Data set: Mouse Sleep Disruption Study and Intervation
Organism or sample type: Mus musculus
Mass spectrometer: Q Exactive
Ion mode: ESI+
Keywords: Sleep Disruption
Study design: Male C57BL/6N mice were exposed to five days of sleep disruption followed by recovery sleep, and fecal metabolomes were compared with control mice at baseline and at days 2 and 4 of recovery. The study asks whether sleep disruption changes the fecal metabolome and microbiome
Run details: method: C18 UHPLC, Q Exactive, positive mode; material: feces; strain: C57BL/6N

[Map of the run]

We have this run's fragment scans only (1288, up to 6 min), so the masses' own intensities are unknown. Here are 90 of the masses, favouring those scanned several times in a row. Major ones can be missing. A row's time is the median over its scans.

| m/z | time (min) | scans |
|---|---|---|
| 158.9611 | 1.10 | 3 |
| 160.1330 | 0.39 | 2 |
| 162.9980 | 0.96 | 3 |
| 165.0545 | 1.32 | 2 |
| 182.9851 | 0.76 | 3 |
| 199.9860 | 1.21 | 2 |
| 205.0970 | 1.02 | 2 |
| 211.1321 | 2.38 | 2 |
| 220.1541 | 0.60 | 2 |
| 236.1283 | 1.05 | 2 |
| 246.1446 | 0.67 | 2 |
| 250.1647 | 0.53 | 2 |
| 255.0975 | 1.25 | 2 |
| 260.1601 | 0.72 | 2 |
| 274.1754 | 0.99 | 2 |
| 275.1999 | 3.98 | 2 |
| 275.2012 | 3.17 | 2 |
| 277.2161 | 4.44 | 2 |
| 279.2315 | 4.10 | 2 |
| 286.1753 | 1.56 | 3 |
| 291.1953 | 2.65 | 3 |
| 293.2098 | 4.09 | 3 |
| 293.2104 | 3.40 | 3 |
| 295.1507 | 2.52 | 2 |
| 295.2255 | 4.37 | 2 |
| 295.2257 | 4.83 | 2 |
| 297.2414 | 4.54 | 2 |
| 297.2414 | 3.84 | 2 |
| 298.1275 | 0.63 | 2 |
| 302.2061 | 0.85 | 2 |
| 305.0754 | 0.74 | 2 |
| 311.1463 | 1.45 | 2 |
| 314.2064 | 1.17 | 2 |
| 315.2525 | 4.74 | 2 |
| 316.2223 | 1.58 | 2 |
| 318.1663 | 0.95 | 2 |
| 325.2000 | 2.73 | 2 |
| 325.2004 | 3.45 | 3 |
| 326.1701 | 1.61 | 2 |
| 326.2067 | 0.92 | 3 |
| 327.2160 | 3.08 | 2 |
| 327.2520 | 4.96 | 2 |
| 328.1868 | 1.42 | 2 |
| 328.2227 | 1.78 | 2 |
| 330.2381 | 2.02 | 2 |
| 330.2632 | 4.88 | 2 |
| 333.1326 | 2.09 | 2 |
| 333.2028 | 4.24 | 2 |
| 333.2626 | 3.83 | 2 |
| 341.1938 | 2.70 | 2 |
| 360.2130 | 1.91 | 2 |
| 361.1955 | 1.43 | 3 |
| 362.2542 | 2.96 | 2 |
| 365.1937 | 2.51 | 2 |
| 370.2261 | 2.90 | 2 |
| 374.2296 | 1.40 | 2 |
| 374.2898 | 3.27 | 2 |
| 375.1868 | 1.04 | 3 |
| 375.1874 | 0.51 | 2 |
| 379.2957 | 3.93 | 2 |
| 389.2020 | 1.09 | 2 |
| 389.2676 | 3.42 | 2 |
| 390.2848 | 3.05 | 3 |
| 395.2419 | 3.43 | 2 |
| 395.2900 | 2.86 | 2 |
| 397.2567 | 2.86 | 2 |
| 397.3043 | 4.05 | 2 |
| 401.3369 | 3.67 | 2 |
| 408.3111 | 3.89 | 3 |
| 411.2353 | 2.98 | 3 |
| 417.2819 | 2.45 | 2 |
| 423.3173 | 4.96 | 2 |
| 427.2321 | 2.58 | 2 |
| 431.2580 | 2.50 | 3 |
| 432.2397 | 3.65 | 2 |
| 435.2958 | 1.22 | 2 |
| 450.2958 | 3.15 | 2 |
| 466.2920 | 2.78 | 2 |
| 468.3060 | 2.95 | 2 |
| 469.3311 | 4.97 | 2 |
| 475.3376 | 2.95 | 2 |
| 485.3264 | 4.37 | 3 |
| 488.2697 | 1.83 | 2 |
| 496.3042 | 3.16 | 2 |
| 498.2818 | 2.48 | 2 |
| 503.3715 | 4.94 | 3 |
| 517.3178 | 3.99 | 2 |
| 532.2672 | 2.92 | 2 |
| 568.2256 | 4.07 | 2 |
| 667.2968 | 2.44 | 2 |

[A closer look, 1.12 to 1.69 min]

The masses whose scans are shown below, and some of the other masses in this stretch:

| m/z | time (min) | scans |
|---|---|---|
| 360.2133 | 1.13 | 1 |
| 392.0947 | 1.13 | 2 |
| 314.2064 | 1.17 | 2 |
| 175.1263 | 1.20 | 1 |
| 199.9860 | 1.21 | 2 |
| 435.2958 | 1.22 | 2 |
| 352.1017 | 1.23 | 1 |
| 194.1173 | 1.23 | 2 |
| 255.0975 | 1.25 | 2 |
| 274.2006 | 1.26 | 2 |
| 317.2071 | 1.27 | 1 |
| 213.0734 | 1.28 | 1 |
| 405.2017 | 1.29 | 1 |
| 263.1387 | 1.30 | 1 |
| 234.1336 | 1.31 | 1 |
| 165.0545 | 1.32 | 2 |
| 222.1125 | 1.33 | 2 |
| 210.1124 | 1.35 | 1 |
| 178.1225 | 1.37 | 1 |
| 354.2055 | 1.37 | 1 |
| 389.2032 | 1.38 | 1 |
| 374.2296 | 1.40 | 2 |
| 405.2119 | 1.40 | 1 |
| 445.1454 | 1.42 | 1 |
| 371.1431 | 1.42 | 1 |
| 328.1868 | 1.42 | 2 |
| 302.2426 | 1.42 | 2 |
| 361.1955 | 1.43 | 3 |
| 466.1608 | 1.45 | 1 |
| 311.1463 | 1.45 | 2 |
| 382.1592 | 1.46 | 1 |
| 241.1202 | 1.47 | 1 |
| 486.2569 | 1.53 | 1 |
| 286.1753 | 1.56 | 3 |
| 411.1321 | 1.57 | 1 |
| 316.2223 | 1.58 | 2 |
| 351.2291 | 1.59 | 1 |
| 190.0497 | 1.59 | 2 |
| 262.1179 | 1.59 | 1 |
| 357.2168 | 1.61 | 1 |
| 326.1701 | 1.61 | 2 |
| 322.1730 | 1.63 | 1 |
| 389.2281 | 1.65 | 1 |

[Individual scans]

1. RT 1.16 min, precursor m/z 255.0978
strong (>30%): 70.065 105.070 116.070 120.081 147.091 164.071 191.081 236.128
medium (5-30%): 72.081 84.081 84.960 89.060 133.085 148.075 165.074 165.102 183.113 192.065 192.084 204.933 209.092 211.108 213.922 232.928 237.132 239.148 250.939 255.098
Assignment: Ion formula C11H15N2O5+; adduct and structure open.
Annotated peaks:
255.098 C11H15N2O5+ precursor
211.108 C10H15N2O3+ (loss of CO2)
209.092 C10H13N2O3+ (loss of CH2O2)
192.065 C10H10NO3+ (loss of CH5NO2)
191.081 C10H11N2O2+ (loss of CH2O2 + H2O)
183.113 C9H15N2O2+ (loss of C2O3)
165.102 C9H13N2O+ (loss of C2H2O4)
164.071 C9H10NO2+ (loss of C2H5NO3)
148.075 C9H10NO+
147.091 C9H11N2+
120.081 C8H10N+
116.070 C5H10NO2+
105.070 C8H9+
89.060 C4H9O2+
84.081 C5H10N+
72.081 C4H10N+
70.065 C4H8N+

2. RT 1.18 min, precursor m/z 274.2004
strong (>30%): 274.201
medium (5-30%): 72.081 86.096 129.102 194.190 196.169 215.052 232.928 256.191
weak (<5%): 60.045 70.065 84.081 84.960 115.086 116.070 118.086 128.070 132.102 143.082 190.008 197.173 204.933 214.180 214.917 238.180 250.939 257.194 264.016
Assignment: Ion C14H28NO4+, likely [M+H]+ of C14H27NO4; structure open.
Chance of each structure for C14H27NO4 [M+H]+:
0.15 CC1NC(CCCCCC(O)CC(=O)O)CCC1O (in silico)
0.04 CCCC(O)CC1CCCC(CC(O)CC(=O)O)N1 (in silico)
0.81 something else
Annotated peaks:
274.201 C14H28NO4+ precursor
256.191 C14H26NO3+ (loss of H2O)
238.180 C14H24NO2+ (loss of 2 H2O)
214.180 C12H24NO2+ (loss of C2H4O2)
196.169 C12H22NO+ (loss of C2H6O3)
194.190 C13H24N+ (loss of CH4O4)
132.102 C6H14NO2+
118.086 C5H12NO2+
116.070 C5H10NO2+
86.096 C5H12N+
84.081 C5H10N+
72.081 C4H10N+
70.065 C4H8N+

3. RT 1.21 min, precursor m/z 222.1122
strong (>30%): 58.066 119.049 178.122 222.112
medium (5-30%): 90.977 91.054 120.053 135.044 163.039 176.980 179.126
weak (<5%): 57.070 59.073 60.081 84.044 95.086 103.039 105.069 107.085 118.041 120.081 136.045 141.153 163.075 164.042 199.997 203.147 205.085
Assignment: Ion formula C12H16NO3+; adduct and structure open.
Chance of each structure for C12H16NO3 [M]+:
0.09 C[N+](C)(C)CC(=O)c1ccc(C(=O)O)cc1 (in silico)
0.07 C[N+](C)(C)C(C(=O)O)C(=O)c1ccccc1 (in silico)
0.84 something else
Annotated peaks:
222.112 C12H16NO3+ precursor
178.122 C11H16NO+ (loss of CO2)
163.075 C10H11O2+ (loss of C2H5NO)
163.039 C9H7O3+ (loss of C3H9N)
135.044 C8H7O2+ (loss of C4H9NO)
120.081 C8H10N+
119.049 C8H7O+
103.039 C4H7O3+
91.054 C7H7+
60.081 C3H10N+
58.066 C3H8N+

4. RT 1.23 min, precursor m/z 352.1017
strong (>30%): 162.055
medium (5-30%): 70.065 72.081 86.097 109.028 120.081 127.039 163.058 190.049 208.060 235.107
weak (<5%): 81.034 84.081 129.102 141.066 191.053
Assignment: Ion formula C16H18NO8+; adduct and structure open.
Annotated peaks:
208.060 C10H10NO4+
190.049 C10H8NO3+
162.055 C9H8NO2+
127.039 C6H7O3+
120.081 C8H10N+
109.028 C6H5O2+
86.097 C5H12N+
84.081 C5H10N+
81.034 C5H5O+
72.081 C4H10N+
70.065 C4H8N+

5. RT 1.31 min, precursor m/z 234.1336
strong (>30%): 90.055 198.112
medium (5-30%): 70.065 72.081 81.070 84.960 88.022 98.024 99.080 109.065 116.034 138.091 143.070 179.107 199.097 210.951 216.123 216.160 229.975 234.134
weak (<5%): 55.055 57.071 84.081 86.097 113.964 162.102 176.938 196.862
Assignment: Ion formula probably C10H20NO5+.
Chance of each structure for C10H19NO5 [M+H]+:
0.36 CC(O)C(C)(C)C(O)C(=O)NCCC(=O)O
0.64 something else
Annotated peaks:
234.134 C10H20NO5+ precursor
216.123 C10H18NO4+ (loss of H2O)
199.097 C10H15O4+ (loss of H2O + NH3)
198.112 C10H16NO3+ (loss of 2 H2O)
143.070 C7H11O3+ (loss of C3H9NO2)
138.091 C8H12NO+
116.034 C4H6NO3+
109.065 C7H9O+
99.080 C6H11O+
98.024 C4H4NO2+
90.055 C3H8NO2+
84.081 C5H10N+
81.070 C6H9+
72.081 C4H10N+
70.065 C4H8N+
57.071 C4H9+

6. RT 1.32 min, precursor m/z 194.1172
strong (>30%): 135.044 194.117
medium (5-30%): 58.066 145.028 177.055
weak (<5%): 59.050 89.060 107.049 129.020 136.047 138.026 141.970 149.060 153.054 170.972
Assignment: Ion formula C11H16NO2+; adduct and structure open.
Chance of each structure for C11H16NO2 [M]+:
0.15 (4-carboxyphenyl)methyl-trimethylazanium, C[N+](C)(C)Cc1ccc(C(=O)O)cc1
0.85 something else
Annotated peaks:
194.117 C11H16NO2+ precursor
149.060 C9H9O2+ (loss of C2H7N)
135.044 C8H7O2+ (loss of C3H9N)
107.049 C7H7O+ (loss of C4H9NO)
58.066 C3H8N+

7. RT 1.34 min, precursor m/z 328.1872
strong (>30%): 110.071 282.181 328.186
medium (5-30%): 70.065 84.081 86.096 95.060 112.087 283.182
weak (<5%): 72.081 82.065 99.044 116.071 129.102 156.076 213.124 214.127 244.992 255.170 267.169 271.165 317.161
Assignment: Level 3: related to the [M+H]+ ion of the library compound, CCCCCCCCC(=O)NC(Cc1c[nH]cn1)C(=O)O, with +O2 (+31.9898 Da). 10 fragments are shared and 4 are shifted. Formula C15H25N3O5, [M+H]+. The link is tentative.
Annotated peaks:
328.186 C15H26N3O5+ precursor
282.181 C14H24N3O3+ (loss of CH2O2)
267.169 C14H23N2O3+ (loss of CH3NO2)
255.170 C13H23N2O3+ (loss of C2H3NO2)
156.076 C6H10N3O2+
129.102 C6H13N2O+
116.071 C5H10NO2+
112.087 C5H10N3+
110.071 C5H8N3+
95.060 C5H7N2+
86.096 C5H12N+
84.081 C5H10N+
72.081 C4H10N+
70.065 C4H8N+

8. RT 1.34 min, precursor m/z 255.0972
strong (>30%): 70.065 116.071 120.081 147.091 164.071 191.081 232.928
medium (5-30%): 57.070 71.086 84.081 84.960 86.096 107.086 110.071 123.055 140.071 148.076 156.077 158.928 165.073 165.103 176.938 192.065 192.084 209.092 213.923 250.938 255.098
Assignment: Ion formula C11H15N2O5+; adduct and structure open. Class: Carboxylic acids and derivatives.
Annotated peaks:
255.098 C11H15N2O5+ precursor
209.092 C10H13N2O3+ (loss of CH2O2)
192.065 C10H10NO3+ (loss of CH5NO2)
191.081 C10H11N2O2+ (loss of CH2O2 + H2O)
165.103 C9H13N2O+ (loss of C2H2O4)
164.071 C9H10NO2+ (loss of C2H5NO3)
148.076 C9H10NO+
147.091 C9H11N2+
140.071 C7H10NO2+
123.055 C6H7N2O+
120.081 C8H10N+
116.071 C5H10NO2+
107.086 C8H11+
86.096 C5H12N+
84.081 C5H10N+
71.086 C5H11+
70.065 C4H8N+
57.070 C4H9+

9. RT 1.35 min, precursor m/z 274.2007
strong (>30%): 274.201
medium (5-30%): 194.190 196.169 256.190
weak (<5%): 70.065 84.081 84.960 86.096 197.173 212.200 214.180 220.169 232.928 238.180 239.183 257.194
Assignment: Ion C14H28NO4+, likely [M+H]+ of C14H27NO4; structure open.
Chance of each structure for C14H27NO4 [M+H]+:
0.15 CC1NC(CCCCCC(O)CC(=O)O)CCC1O (in silico)
0.04 CCCC(O)CC1CCCC(CC(O)CC(=O)O)N1 (in silico)
0.81 something else
Annotated peaks:
274.201 C14H28NO4+ precursor
256.190 C14H26NO3+ (loss of H2O)
238.180 C14H24NO2+ (loss of 2 H2O)
220.169 C14H22NO+ (loss of 3 H2O)
214.180 C12H24NO2+ (loss of C2H4O2)
212.200 C13H26NO+ (loss of CH2O3)
196.169 C12H22NO+ (loss of C2H6O3)
194.190 C13H24N+ (loss of CH4O4)
86.096 C5H12N+
70.065 C4H8N+

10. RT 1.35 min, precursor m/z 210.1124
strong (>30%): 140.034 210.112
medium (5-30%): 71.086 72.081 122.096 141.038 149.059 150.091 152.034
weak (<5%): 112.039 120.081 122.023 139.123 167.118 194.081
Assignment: Ion C11H16NO3+, likely [M+H]+ of C11H15NO3; structure open.
Chance of each structure for C11H15NO3 [M+H]+:
0.13 CC(C)CCOC(=O)c1cccnc1O (in silico)
0.87 something else
Annotated peaks:
210.112 C11H16NO3+ precursor
152.034 C7H6NO3+ (loss of C4H10)
150.091 C9H12NO+ (loss of C2H4O2)
149.059 C9H9O2+ (loss of C2H7NO)
140.034 C6H6NO3+ (loss of C5H10)
122.096 C8H12N+ (loss of C3H4O3)
122.023 C6H4NO2+ (loss of C5H12O)
72.081 C4H10N+
71.086 C5H11+

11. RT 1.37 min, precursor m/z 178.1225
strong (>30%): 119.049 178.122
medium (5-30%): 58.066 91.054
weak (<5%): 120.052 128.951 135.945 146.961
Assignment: Ion formula C11H16NO+; adduct and structure open.
Chance of each structure for C11H16NO [M]+:
0.34 (3-formylphenyl)methyl-trimethylazanium, C[N+](C)(C)Cc1cccc(C=O)c1
0.27 (2-formylphenyl)methyl-trimethylazanium, C[N+](C)(C)Cc1ccccc1C=O
0.16 trimethyl(phenacyl)azanium, C[N+](C)(C)CC(=O)c1ccccc1
0.04 (4-formylphenyl)methyl-trimethylazanium, C[N+](C)(C)Cc1ccc(C=O)cc1
0.19 something else
Annotated peaks:
178.122 C11H16NO+ precursor
119.049 C8H7O+ (loss of C3H9N)
91.054 C7H7+ (loss of C4H9NO)
58.066 C3H8N+

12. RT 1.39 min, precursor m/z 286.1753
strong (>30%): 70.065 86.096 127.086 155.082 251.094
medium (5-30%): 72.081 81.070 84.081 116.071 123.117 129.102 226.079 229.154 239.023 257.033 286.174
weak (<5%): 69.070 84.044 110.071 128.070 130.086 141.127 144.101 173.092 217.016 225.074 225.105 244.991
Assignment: Ion C13H24N3O4+, likely [M+H]+ of C13H23N3O4; structure open.
Chance of each structure for C13H23N3O4 [M+H]+:
0.15 Gly-Pro-Ile, CCC(C)C(NC(=O)C1CCCN1C(=O)CN)C(=O)O
0.10 Gly-Pro-Leu, CC(C)CC(NC(=O)C1CCCN1C(=O)CN)C(=O)O
0.75 something else
Annotated peaks:
286.174 C13H24N3O4+ precursor
229.154 C11H21N2O3+ (loss of C2H3NO)
173.092 C7H13N2O3+
155.082 C7H11N2O2+
144.101 C7H14NO2+
130.086 C6H12NO2+
129.102 C6H13N2O+
128.070 C6H10NO2+
127.086 C6H11N2O+
123.117 C9H15+
116.071 C5H10NO2+
86.096 C5H12N+
84.081 C5H10N+
81.070 C6H9+
72.081 C4H10N+
70.065 C4H8N+
69.070 C5H9+

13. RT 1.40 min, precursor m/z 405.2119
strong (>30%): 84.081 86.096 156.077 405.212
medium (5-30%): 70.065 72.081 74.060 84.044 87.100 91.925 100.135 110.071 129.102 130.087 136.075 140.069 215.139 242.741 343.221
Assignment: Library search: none. Formula: undetermined. Fragments with one fitting formula: 86.096 C5H12N+, 84.081 C5H10N+, 84.044 C4H6NO+, 74.060 C3H8NO+, 72.081 C4H10N+, 70.065 C4H8N+. Possible markers: 86.096 (leucine or isoleucine immonium), 84.081 (lysine or pipecolate immonium), 84.044 (glutamate or glutamine fragment).

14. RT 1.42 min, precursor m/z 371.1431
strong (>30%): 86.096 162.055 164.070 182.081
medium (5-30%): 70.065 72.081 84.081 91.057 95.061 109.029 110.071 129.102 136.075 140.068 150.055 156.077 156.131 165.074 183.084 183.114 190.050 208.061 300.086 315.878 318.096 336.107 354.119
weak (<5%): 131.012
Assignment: Ion formula C16H23N2O8+; adduct and structure open.
Annotated peaks:
354.119 C16H20NO8+ (loss of NH3)
336.107 C16H18NO7+ (loss of H2O + NH3)
318.096 C16H16NO6+ (loss of 2 H2O + NH3)
300.086 C16H14NO5+
208.061 C10H10NO4+
190.050 C10H8NO3+
182.081 C9H12NO3+
164.070 C9H10NO2+
162.055 C9H8NO2+
150.055 C8H8NO2+
136.075 C8H10NO+
129.102 C6H13N2O+
109.029 C6H5O2+
95.061 C5H7N2+
86.096 C5H12N+
84.081 C5H10N+
72.081 C4H10N+
70.065 C4H8N+

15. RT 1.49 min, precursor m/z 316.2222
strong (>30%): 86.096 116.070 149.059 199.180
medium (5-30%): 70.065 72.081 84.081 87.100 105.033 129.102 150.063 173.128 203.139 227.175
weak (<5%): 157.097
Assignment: Ion C15H30N3O4+, likely [M+H]+ of C15H29N3O4; structure open.
Annotated peaks:
227.175 C12H23N2O2+ (loss of C3H7NO2)
203.139 C9H19N2O3+
199.180 C11H23N2O+
173.128 C8H17N2O2+
157.097 C7H13N2O2+
149.059 C9H9O2+
129.102 C6H13N2O+
116.070 C5H10NO2+
105.033 C7H5O+
86.096 C5H12N+
84.081 C5H10N+
72.081 C4H10N+
70.065 C4H8N+

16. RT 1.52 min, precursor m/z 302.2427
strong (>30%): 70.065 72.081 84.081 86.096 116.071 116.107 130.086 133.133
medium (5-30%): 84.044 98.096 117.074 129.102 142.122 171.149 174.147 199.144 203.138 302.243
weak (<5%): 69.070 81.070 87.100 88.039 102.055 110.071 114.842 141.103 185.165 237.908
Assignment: Ion formula probably C15H32N3O3+. A better scan would help confirm this.
Annotated peaks:
302.243 C15H32N3O3+ precursor
203.138 C9H19N2O3+ (loss of C6H13N)
199.144 C10H19N2O2+
185.165 C10H21N2O+
171.149 C9H19N2O+
142.122 C8H16NO+
133.133 C6H17N2O+
130.086 C6H12NO2+
129.102 C6H13N2O+
116.107 C6H14NO+
116.071 C5H10NO2+
110.071 C5H8N3+
102.055 C4H8NO2+
98.096 C6H12N+
86.096 C5H12N+
84.081 C5H10N+
84.044 C4H6NO+
81.070 C6H9+
72.081 C4H10N+
70.065 C4H8N+

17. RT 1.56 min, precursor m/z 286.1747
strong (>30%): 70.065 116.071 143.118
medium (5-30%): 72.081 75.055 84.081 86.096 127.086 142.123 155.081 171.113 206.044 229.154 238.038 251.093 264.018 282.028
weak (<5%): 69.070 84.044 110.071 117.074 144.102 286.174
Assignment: Ion C13H24N3O4+, likely [M+H]+ of C13H23N3O4; structure open.
Chance of each structure for C13H23N3O4 [M+H]+:
0.39 Gly-Ile-Pro, CCC(C)C(NC(=O)CN)C(=O)N1CCCC1C(=O)O
0.61 something else
Annotated peaks:
286.174 C13H24N3O4+ precursor
229.154 C11H21N2O3+ (loss of C2H3NO)
171.113 C8H15N2O2+
155.081 C7H11N2O2+
143.118 C7H15N2O+
142.123 C8H16NO+
127.086 C6H11N2O+
116.071 C5H10NO2+
110.071 C5H8N3+
86.096 C5H12N+
84.081 C5H10N+
84.044 C4H6NO+
75.055 C2H7N2O+
72.081 C4H10N+
70.065 C4H8N+

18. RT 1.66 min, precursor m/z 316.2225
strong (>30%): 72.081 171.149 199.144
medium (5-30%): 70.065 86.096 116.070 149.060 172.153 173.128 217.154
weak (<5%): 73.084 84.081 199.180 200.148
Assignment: [M+H]+ of C15H29N3O4; probably CC(C)C(N)C(=O)NC(C(=O)NC(C(=O)O)C(C)C)C(C)C or a near isomer.
Annotated peaks:
217.154 C10H21N2O3+ (loss of C5H9NO)
199.144 C10H19N2O2+
173.128 C8H17N2O2+
171.149 C9H19N2O+
149.060 C9H9O2+
116.070 C5H10NO2+
86.096 C5H12N+
84.081 C5H10N+
72.081 C4H10N+
70.065 C4H8N+

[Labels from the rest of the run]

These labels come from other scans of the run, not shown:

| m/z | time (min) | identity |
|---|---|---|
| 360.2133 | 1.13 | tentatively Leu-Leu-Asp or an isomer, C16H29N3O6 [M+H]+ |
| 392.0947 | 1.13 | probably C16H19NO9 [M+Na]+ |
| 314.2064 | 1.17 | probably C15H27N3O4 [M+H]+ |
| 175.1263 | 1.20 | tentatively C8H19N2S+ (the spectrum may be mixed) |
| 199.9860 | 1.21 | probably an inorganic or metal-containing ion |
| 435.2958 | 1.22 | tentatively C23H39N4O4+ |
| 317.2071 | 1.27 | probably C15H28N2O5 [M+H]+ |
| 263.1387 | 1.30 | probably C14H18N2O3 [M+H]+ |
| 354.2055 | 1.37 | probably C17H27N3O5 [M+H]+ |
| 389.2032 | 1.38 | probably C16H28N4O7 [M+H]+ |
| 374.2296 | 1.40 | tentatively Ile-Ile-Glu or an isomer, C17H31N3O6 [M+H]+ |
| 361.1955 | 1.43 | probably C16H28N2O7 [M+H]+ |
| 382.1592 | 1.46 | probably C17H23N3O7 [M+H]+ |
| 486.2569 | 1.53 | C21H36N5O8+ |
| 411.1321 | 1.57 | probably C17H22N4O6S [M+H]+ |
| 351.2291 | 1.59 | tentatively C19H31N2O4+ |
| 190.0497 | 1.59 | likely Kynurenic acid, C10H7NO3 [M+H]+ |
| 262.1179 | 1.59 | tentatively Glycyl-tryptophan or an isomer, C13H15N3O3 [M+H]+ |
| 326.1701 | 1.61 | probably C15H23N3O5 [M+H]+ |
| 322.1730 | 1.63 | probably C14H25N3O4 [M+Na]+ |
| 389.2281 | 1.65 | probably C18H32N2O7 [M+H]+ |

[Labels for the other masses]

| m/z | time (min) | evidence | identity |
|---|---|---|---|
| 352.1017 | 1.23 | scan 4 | C16H18NO8+ |
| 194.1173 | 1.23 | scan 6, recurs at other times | C11H16NO2+ (perhaps background, or a peak's tail) |
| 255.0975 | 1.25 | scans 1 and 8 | C11H15N2O5+ |
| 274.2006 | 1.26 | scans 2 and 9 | probably C14H27NO4 [M+H]+ |
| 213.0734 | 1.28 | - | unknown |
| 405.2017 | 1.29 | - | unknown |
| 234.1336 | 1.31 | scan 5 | tentatively C10H20NO5+ |
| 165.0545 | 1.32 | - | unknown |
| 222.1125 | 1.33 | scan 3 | C12H16NO3+ |
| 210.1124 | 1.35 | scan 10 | probably C11H15NO3 [M+H]+ |
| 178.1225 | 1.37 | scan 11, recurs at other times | C11H16NO+ (perhaps background, or a peak's tail) |
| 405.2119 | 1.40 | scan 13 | unknown |
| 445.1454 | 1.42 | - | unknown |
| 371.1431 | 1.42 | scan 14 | C16H23N2O8+ |
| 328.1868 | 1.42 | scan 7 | probably C15H25N3O5 [M+H]+ |
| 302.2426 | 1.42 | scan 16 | tentatively C15H32N3O3+ |
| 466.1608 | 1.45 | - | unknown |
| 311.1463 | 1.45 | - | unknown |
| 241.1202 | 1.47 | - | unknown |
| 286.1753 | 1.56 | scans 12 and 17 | probably C13H23N3O4 [M+H]+ |
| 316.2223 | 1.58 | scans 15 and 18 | likely CC(C)C(N)C(=O)NC(C(=O)NC(C(=O)O)C(C)C)C(C)C or an isomer, C15H29N3O4 [M+H]+ |
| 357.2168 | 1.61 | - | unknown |